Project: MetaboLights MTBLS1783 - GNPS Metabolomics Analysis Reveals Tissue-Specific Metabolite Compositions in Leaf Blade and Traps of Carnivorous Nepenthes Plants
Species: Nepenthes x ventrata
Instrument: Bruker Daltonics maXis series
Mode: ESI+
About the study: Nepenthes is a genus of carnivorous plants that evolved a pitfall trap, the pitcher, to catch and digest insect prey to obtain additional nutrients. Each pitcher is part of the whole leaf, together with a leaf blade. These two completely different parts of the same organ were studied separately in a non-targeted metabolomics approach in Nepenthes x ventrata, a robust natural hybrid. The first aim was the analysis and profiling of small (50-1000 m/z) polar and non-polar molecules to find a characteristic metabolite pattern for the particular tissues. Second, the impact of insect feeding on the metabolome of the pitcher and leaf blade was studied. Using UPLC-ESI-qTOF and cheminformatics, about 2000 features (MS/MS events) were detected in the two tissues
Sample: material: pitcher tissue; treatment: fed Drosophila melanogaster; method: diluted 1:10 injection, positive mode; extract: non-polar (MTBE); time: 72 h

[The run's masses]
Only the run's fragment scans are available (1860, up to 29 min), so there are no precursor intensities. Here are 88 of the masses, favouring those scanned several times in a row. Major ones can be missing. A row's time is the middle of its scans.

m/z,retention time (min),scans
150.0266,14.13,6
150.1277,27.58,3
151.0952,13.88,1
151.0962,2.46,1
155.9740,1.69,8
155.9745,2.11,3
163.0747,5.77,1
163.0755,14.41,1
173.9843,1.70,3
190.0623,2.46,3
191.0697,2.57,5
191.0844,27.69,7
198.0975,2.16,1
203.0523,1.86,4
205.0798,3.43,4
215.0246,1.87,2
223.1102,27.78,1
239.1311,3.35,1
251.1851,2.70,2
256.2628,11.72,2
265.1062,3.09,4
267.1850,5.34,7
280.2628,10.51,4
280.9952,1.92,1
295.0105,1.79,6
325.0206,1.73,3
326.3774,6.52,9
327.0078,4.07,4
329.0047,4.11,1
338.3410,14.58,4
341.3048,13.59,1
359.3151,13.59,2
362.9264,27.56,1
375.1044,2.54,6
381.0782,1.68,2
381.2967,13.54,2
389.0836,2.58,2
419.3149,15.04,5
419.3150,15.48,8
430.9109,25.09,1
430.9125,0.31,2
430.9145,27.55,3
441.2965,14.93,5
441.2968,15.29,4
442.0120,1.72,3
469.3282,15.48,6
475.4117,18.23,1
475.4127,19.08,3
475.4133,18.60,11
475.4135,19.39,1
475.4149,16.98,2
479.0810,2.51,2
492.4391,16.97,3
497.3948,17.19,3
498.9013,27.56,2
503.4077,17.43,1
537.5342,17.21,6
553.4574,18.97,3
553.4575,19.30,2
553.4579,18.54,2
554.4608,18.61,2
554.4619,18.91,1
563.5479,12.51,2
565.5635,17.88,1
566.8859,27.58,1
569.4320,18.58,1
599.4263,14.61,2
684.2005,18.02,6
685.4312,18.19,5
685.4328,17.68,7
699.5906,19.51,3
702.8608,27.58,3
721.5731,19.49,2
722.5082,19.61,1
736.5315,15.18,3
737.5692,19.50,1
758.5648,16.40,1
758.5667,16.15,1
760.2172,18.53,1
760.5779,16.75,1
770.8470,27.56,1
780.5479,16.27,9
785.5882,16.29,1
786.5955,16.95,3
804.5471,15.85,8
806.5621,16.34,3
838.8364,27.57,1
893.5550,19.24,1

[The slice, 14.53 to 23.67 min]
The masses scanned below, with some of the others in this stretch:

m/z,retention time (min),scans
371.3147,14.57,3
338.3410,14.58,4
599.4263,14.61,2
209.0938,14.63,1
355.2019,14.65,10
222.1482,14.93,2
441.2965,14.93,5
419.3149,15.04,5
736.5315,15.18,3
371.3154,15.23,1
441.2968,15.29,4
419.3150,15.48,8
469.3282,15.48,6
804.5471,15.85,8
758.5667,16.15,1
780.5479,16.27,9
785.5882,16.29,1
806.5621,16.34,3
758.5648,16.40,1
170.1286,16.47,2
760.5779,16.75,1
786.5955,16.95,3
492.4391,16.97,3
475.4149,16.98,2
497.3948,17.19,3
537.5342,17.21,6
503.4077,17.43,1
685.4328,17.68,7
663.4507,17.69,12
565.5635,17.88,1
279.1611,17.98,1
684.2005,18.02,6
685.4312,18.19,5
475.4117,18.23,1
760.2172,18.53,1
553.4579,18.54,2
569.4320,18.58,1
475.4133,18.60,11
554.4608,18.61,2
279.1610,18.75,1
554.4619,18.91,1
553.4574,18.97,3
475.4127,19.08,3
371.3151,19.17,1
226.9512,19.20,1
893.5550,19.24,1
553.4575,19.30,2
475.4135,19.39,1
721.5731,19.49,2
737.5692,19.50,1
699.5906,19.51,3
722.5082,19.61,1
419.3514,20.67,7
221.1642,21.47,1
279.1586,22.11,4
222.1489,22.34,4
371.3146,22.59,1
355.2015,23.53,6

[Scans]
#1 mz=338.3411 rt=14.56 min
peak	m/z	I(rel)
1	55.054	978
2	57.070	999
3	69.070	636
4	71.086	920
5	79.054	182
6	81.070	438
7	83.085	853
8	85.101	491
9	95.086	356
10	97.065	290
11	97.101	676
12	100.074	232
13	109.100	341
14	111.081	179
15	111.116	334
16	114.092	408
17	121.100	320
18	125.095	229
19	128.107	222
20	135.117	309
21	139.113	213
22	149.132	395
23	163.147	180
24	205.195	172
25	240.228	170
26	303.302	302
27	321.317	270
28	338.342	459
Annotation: C22H44NO+; most likely C22H43NO as [M+H]+. No structure assigned. Class: Fatty Acyls.
Fragment ions:
  m/z 55.054 C4H7+
  m/z 57.070 C4H9+
  m/z 69.070 C5H9+
  m/z 71.086 C5H11+
  m/z 79.054 C6H7+
  m/z 81.070 C6H9+
  m/z 83.085 C6H11+
  m/z 85.101 C6H13+
  m/z 95.086 C7H11+
  m/z 97.065 C6H9O+
  m/z 97.101 C7H13+
  m/z 100.074 C5H10NO+
  m/z 109.100 C8H13+
  m/z 111.081 C7H11O+
  m/z 111.116 C8H15+
  m/z 114.092 C6H12NO+
  m/z 121.100 C9H13+
  m/z 125.095 C8H13O+
  m/z 128.107 C7H14NO+
  m/z 135.117 C10H15+
  m/z 149.132 C11H17+
  m/z 163.147 C12H19+
  m/z 303.302 C22H39+
  m/z 321.317 C22H41O+
  m/z 338.342 C22H44NO+ (precursor)

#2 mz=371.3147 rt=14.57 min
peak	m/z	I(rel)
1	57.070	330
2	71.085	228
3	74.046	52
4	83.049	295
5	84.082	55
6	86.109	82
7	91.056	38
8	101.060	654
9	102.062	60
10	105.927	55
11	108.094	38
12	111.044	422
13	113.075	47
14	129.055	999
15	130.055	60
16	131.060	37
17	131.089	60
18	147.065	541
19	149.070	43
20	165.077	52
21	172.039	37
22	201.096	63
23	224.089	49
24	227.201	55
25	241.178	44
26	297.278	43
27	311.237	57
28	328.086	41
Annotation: Level 3: C22H42O4 | [M+H]+ | Di(2-ethylhexyl) adipate or isomer | C(CCCC(=O)OCC(CC)CCCC)C(=O)OCC(CC)CCCC.
Fragment ions:
  m/z 57.070 C4H9+
  m/z 71.085 C5H11+
  m/z 83.049 C5H7O+
  m/z 101.060 C5H9O2+
  m/z 111.044 C6H7O2+
  m/z 129.055 C6H9O3+
  m/z 147.065 C6H11O4+

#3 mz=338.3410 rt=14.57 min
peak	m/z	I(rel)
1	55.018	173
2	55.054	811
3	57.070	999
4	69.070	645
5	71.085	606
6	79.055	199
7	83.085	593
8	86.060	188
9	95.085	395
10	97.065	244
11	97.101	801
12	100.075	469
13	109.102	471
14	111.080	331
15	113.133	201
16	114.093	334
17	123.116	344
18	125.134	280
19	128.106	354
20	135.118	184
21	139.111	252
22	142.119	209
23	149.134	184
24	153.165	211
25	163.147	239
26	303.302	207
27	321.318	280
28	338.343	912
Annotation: Lipid FA 22:1 amide (C22H43NO, [M+H]+); chains and positions are not fixed.
Fragment ions:
  m/z 55.018 C3H3O+
  m/z 55.054 C4H7+
  m/z 57.070 C4H9+
  m/z 69.070 C5H9+
  m/z 71.085 C5H11+
  m/z 79.055 C6H7+
  m/z 83.085 C6H11+
  m/z 86.060 C4H8NO+
  m/z 95.085 C7H11+
  m/z 97.065 C6H9O+
  m/z 97.101 C7H13+
  m/z 100.075 C5H10NO+
  m/z 109.102 C8H13+
  m/z 111.080 C7H11O+
  m/z 113.133 C8H17+
  m/z 123.116 C9H15+
  m/z 128.106 C7H14NO+
  m/z 139.111 C9H15O+
  m/z 153.165 C11H21+
  m/z 163.147 C12H19+
  m/z 303.302 C22H39+
  m/z 338.343 C22H44NO+ (precursor)

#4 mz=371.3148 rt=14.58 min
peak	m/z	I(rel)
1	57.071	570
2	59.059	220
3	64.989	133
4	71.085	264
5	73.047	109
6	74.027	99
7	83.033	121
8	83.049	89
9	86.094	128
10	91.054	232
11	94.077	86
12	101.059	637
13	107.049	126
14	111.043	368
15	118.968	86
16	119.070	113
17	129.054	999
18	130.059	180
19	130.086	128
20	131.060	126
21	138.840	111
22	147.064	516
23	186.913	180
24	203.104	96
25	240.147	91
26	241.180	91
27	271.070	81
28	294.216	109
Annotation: The ion is C22H43O4+.
Fragment ions:
  m/z 57.071 C4H9+
  m/z 71.085 C5H11+
  m/z 83.049 C5H7O+
  m/z 91.054 C7H7+
  m/z 101.059 C5H9O2+
  m/z 107.049 C7H7O+
  m/z 111.043 C6H7O2+
  m/z 119.070 C5H11O3+
  m/z 129.054 C6H9O3+
  m/z 147.064 C6H11O4+
  m/z 241.180 C14H25O3+

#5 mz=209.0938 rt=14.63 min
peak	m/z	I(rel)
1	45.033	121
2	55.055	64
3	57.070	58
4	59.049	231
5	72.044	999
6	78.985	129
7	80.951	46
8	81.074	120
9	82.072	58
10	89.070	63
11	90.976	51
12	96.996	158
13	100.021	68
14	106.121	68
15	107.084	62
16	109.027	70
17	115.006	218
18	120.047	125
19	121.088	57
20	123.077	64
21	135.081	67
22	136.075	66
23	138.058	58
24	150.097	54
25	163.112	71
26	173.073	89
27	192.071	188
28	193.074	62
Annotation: Tentative composition C7H17N2O3S+. The call may need more than this one scan.
Fragment ions:
  m/z 45.033 C2H5O+
  m/z 55.055 C4H7+
  m/z 57.070 C4H9+
  m/z 59.049 C3H7O+
  m/z 72.044 C3H6NO+
  m/z 78.985 CH3O2S+
  m/z 89.070 C3H9N2O+
  m/z 96.996 CH5O3S+
  m/z 100.021 C4H6NS+
  m/z 109.027 C6H5O2+
  m/z 120.047 C4H10NOS+
  m/z 123.077 C3H11N2O3+
  m/z 138.058 C4H12NO2S+
  m/z 173.073 C7H13N2OS+

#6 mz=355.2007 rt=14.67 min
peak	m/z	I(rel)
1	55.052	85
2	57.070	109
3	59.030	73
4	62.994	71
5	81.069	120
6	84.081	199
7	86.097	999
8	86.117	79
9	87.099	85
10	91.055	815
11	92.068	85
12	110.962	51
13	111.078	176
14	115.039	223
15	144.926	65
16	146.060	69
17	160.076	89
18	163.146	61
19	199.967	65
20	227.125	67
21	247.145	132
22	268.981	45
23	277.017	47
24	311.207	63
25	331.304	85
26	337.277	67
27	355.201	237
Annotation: The ion is C21H27N2O3+.
Fragment ions:
  m/z 57.070 C4H9+
  m/z 81.069 C6H9+
  m/z 84.081 C5H10N+
  m/z 86.097 C5H12N+
  m/z 91.055 C7H7+
  m/z 115.039 C5H7O3+
  m/z 146.060 C9H8NO+
  m/z 160.076 C10H10NO+
  m/z 247.145 C14H19N2O2+
  m/z 355.201 C21H27N2O3+ (precursor)

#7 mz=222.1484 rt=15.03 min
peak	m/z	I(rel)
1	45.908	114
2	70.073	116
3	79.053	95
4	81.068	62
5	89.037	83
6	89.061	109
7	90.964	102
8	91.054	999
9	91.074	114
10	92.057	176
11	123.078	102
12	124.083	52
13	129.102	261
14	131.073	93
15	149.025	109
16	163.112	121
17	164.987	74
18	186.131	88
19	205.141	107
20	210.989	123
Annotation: Tentative composition C13H20NO2+. Some main peaks are unassigned, so the spectrum may be mixed.

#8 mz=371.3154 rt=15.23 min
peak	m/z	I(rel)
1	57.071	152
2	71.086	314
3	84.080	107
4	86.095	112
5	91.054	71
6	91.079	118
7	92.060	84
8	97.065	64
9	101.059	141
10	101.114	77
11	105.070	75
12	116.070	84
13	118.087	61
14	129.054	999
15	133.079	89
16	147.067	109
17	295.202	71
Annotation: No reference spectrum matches. No formula scored well. Low-mass fragments fit 116.070 C5H10NO2+, 105.070 C8H9+, 97.065 C6H9O+, 91.054 C7H7+, 84.080 C5H10N+, 71.086 C5H11+, 57.071 C4H9+.

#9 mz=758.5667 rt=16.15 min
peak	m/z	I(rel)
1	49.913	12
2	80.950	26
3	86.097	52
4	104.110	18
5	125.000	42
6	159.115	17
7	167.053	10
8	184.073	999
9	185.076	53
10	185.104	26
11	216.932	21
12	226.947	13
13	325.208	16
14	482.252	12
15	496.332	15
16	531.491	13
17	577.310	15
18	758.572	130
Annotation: Fragments are those of a phosphatidylcholine. Mass fits PC 34:2, C42H80NO8P, as [M+H]+. Sum composition; the individual chains are not resolved.
Fragment ions:
  m/z 86.097 C5H12N+
  m/z 125.000 C2H6O4P+
  m/z 184.073 C5H15NO4P+
  m/z 758.572 C42H81NO8P+ (precursor)

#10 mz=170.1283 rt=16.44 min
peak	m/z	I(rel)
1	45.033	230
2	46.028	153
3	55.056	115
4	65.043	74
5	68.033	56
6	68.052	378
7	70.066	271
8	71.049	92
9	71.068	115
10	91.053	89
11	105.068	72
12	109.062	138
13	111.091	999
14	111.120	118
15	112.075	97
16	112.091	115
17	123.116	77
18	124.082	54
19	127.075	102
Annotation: C8H16N3O+; most likely C8H15N3O as [M+H]+. No structure assigned.
Structure candidates for C8H15N3O [M+H]+, most likely first:
  0.16 N-[(1-methylpiperidin-4-ylidene)amino]acetamide, CC(=O)NN=C1CCN(C)CC1
  0.05 1-(3-amino-3,8-diazabicyclo[3.2.1]octan-8-yl)ethanone, CC(=O)N1C2CCC1CN(N)C2
  0.79 not listed
Fragment ions:
  m/z 45.033 C2H5O+
  m/z 46.028 CH4NO+
  m/z 70.066 C4H8N+
  m/z 71.049 C4H7O+
  m/z 91.053 C7H7+
  m/z 111.091 C6H11N2+
  m/z 112.075 C6H10NO+

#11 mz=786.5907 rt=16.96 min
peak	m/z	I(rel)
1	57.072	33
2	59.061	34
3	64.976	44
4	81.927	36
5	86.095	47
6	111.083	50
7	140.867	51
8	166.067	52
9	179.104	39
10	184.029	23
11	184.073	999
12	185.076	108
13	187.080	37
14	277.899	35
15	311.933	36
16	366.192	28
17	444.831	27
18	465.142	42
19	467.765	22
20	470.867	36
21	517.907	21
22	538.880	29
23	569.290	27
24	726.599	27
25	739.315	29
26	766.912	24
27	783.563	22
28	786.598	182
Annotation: The ion is C44H85NO8P+. A better scan would help confirm this.
Fragment ions:
  m/z 86.095 C5H12N+
  m/z 184.073 C5H15NO4P+
  m/z 786.598 C44H85NO8P+ (precursor)

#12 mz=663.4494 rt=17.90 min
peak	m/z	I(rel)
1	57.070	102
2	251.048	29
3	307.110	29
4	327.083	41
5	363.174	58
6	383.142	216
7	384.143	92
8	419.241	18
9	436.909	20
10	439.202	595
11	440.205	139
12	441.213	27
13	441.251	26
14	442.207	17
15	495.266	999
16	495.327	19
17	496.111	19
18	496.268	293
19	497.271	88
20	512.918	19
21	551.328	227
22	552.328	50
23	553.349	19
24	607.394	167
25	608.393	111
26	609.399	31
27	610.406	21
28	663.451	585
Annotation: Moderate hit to Tris(2,4-di-tert-butylphenyl)phosphate, CC(C)(C)c1ccc(OP(=O)(Oc2ccc(C(C)(C)C)cc2C(C)(C)C)Oc2ccc(C(C)(C)C)cc2C(C)(C)C)c(C(C)(C)C)c1; C42H63O4P as [M+H]+. The formula is firmer than the structure.
Fragment ions:
  m/z 383.142 C22H24O4P+
  m/z 439.202 C26H32O4P+
  m/z 495.266 C30H40O4P+
  m/z 551.328 C34H48O4P+
  m/z 607.394 C38H56O4P+
  m/z 608.393 C38H57O4P+•
  m/z 663.451 C42H64O4P+ (precursor)

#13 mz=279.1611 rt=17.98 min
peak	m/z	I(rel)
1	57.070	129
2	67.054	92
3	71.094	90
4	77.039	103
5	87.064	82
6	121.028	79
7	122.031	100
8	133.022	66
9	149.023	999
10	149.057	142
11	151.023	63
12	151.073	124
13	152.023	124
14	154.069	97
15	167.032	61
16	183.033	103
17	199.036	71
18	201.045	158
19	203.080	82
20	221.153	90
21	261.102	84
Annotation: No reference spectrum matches. No formula scored well. Low-mass fragments fit 77.039 C6H5+, 67.054 C5H7+, 57.070 C4H9+.

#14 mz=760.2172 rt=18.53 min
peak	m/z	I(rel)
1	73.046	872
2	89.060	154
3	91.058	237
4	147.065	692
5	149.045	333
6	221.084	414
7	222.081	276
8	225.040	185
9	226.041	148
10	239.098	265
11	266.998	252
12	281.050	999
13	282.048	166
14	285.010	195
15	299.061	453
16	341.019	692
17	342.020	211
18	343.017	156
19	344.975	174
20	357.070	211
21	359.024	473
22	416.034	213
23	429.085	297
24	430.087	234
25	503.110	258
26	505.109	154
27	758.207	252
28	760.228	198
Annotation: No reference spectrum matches. No formula scored well. Low-mass fragments fit 89.060 C4H9O2+. Often a marker: 89.060 (polyethylene glycol unit); isomers are possible.

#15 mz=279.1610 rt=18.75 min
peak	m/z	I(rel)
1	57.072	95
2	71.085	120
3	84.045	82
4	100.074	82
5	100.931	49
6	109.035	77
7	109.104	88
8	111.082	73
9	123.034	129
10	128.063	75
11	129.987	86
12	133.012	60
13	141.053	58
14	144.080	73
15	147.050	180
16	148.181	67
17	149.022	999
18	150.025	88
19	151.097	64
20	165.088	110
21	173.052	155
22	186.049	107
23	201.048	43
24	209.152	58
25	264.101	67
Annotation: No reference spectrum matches. No formula scored well. Low-mass fragments fit 84.045 C4H6NO+, 71.085 C5H11+.

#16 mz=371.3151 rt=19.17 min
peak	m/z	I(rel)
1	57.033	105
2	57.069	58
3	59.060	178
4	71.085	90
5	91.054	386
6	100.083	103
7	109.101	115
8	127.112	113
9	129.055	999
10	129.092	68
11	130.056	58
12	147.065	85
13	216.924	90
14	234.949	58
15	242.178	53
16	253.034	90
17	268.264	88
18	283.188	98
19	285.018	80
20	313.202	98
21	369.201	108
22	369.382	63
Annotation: The ion is C22H43O4+.
Fragment ions:
  m/z 57.033 C3H5O+
  m/z 57.069 C4H9+
  m/z 71.085 C5H11+
  m/z 91.054 C7H7+
  m/z 109.101 C8H13+
  m/z 127.112 C8H15O+
  m/z 129.055 C6H9O3+
  m/z 129.092 C7H13O2+
  m/z 147.065 C6H11O4+

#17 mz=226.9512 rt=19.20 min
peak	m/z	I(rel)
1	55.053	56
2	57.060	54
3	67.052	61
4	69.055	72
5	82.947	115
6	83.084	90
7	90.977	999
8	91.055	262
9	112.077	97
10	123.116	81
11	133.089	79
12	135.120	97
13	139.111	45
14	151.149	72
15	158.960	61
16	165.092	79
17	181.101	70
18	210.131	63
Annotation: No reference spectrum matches. No formula scored well.

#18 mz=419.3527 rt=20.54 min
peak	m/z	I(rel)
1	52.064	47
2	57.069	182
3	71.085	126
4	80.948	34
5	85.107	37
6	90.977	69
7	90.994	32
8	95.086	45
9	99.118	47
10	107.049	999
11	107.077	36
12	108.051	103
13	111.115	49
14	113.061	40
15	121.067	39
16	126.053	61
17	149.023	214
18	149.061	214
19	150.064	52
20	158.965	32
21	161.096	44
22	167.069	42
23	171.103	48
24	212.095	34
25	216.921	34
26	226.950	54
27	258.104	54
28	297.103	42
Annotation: C27H47O3+; most likely C27H46O3 as [M+H]+. No structure assigned.
Structure candidates for C27H46O3 [M+H]+, most likely first:
  0.34 octadecyl 3-(4-hydroxyphenyl)propanoate, CCCCCCCCCCCCCCCCCCOC(=O)CCc1ccc(O)cc1
  0.04 3-(4-octadecoxyphenyl)propanoic acid, CCCCCCCCCCCCCCCCCCOc1ccc(CCC(=O)O)cc1
  0.62 not listed
Fragment ions:
  m/z 57.069 C4H9+
  m/z 71.085 C5H11+
  m/z 95.086 C7H11+
  m/z 107.049 C7H7O+
  m/z 113.061 C6H9O2+
  m/z 149.061 C9H9O2+
  m/z 161.096 C11H13O+
  m/z 167.069 C9H11O3+

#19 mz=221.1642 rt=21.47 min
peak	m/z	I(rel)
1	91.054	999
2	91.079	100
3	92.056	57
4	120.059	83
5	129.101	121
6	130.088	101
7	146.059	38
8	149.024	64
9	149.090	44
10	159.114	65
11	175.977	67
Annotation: C13H21N2O+; most likely C13H20N2O as [M+H]+. No structure assigned. A better scan would help confirm this.
Fragment ions:
  m/z 91.054 C7H7+

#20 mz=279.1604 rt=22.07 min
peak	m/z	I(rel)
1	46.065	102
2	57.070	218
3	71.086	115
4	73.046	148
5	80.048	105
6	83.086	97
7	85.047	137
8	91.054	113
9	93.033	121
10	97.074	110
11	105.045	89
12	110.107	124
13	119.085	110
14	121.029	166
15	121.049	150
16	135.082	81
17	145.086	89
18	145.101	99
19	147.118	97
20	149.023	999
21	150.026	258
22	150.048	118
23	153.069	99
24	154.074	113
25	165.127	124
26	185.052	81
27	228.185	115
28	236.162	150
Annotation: C16H23O4+; most likely C16H22O4 as [M+H]+. No structure assigned. A better scan would help confirm this.
Structure candidates for C16H22O4 [M+H]+, most likely first:
  0.23 Dibutyl phthalate, CCCCOC(=O)c1ccccc1C(=O)OCCCC
  0.06 Octyl hydrogen phthalate, CCCCCCCCOC(=O)c1ccccc1C(=O)O
  0.03 Diisobutyl phthalate, CC(C)COC(=O)c1ccccc1C(=O)OCC(C)C
  0.68 not listed
Fragment ions:
  m/z 57.070 C4H9+
  m/z 71.086 C5H11+
  m/z 83.086 C6H11+
  m/z 91.054 C7H7+
  m/z 93.033 C6H5O+
  m/z 119.085 C9H11+
  m/z 121.029 C7H5O2+
  m/z 121.049 C4H9O4+
  m/z 145.086 C7H13O3+
  m/z 145.101 C11H13+
  m/z 149.023 C8H5O3+
  m/z 153.069 C12H9+
  m/z 165.127 C11H17O+

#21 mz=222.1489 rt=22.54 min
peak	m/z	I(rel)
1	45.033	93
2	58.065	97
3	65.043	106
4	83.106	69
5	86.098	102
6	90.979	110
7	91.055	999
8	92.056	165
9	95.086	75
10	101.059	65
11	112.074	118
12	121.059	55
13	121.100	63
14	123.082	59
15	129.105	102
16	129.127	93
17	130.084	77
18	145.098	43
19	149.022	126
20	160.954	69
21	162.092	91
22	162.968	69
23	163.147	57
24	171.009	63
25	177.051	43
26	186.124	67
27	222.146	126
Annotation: The ion is C13H20NO2+.
Fragment ions:
  m/z 45.033 C2H5O+
  m/z 58.065 C3H8N+
  m/z 91.055 C7H7+
  m/z 95.086 C7H11+
  m/z 101.059 C5H9O2+
  m/z 129.127 C8H17O+
  m/z 162.092 C10H12NO+
  m/z 163.147 C12H19+

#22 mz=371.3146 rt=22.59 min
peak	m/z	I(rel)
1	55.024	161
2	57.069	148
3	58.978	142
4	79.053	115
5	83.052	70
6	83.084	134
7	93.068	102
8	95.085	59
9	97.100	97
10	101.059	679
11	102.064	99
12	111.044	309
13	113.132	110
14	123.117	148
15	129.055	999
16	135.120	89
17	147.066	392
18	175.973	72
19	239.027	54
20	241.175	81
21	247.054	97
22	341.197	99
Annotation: C22H43O4+; most likely C22H42O4 as [M+H]+. No structure assigned.
Fragment ions:
  m/z 57.069 C4H9+
  m/z 79.053 C6H7+
  m/z 95.085 C7H11+
  m/z 97.100 C7H13+
  m/z 101.059 C5H9O2+
  m/z 111.044 C6H7O2+
  m/z 113.132 C8H17+
  m/z 123.117 C9H15+
  m/z 129.055 C6H9O3+
  m/z 147.066 C6H11O4+

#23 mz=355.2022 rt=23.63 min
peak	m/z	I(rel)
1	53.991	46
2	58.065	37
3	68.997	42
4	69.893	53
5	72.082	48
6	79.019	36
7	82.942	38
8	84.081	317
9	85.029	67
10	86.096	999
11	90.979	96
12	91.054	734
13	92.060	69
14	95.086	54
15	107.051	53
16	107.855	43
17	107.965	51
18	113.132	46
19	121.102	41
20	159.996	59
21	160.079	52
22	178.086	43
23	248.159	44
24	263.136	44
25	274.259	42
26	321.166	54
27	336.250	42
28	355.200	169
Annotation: Tentative composition C21H27N2O3+. A better scan would help confirm this.
Fragment ions:
  m/z 68.997 C3HO2+
  m/z 72.082 C4H10N+
  m/z 84.081 C5H10N+
  m/z 85.029 C4H5O2+
  m/z 86.096 C5H12N+
  m/z 91.054 C7H7+
  m/z 95.086 C7H11+
  m/z 113.132 C8H17+
  m/z 121.102 C9H13+
  m/z 178.086 C10H12NO2+
  m/z 355.200 C21H27N2O3+ (precursor)

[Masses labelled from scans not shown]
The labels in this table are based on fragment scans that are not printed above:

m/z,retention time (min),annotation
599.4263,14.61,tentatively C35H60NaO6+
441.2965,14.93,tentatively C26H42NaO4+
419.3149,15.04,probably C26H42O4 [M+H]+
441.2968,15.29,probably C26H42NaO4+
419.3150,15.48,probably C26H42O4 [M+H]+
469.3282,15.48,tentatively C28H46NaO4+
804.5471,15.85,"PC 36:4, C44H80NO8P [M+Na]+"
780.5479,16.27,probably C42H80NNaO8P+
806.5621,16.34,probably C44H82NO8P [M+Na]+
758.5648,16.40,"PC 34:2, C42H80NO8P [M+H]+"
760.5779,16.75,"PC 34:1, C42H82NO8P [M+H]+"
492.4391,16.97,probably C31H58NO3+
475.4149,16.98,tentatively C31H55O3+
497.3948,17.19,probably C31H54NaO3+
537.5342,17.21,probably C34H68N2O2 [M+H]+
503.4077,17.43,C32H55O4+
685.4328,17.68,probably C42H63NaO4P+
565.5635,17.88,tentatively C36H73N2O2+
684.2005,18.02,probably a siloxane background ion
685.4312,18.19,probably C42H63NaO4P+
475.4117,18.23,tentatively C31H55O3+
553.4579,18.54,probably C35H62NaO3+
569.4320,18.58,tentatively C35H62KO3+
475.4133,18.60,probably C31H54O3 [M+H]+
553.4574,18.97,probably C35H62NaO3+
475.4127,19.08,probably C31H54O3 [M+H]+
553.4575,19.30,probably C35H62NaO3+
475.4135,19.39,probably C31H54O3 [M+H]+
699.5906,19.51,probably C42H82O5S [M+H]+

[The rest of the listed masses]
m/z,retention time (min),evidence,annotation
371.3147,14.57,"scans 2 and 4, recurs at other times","tentatively Di(2-ethylhexyl) adipate or an isomer, C22H42O4 [M+H]+, usually a lab contaminant (perhaps background, or a peak's tail)"
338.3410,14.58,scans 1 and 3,"FA 22:1 amide, C22H43NO [M+H]+, usually a lab contaminant"
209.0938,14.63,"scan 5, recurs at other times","tentatively C7H17N2O3S+ (perhaps background, or a peak's tail)"
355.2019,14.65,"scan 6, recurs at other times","C21H27N2O3+ (perhaps background, or a peak's tail)"
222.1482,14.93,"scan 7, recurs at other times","tentatively C13H20NO2+ (the spectrum may be mixed) (perhaps background, or a peak's tail)"
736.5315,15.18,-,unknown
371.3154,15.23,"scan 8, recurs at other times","unknown (perhaps background, or a peak's tail)"
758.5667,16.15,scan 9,"PC 34:2, C42H80NO8P [M+H]+"
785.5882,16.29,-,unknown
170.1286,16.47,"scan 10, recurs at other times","probably C8H15N3O [M+H]+ (perhaps background, or a peak's tail)"
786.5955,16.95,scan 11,probably C44H85NO8P+
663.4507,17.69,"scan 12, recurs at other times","tentatively Tris(2,4-di-tert-butylphenyl)phosphate or an isomer, C42H63O4P [M+H]+, usually a lab contaminant (perhaps background, or a peak's tail)"
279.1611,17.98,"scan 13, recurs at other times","unknown (perhaps background, or a peak's tail)"
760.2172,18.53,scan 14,unknown
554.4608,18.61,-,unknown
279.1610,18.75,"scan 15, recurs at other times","unknown (perhaps background, or a peak's tail)"
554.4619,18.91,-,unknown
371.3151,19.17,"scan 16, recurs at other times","C22H43O4+ (perhaps background, or a peak's tail)"
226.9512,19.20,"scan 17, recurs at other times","unknown (perhaps background, or a peak's tail)"
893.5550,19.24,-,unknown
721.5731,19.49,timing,probably [M+Na]+ of the molecule that gives 699.5906 (C42H82O5S)
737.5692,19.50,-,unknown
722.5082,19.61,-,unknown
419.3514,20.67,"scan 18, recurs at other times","probably C27H46O3 [M+H]+ (perhaps background, or a peak's tail)"
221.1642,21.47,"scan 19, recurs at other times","probably C13H20N2O [M+H]+ (perhaps background, or a peak's tail)"
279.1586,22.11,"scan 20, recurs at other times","probably C16H22O4 [M+H]+ (perhaps background, or a peak's tail)"
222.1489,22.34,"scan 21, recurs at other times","C13H20NO2+ (perhaps background, or a peak's tail)"
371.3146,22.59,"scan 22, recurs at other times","probably C22H42O4 [M+H]+ (perhaps background, or a peak's tail)"
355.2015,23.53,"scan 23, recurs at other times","tentatively C21H27N2O3+ (perhaps background, or a peak's tail)"

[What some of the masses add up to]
- At 19.51 min, 2 masses probably come from one molecule, C42H82O5S: 699.5906 [M+H]+ and 721.5731 [M+Na]+.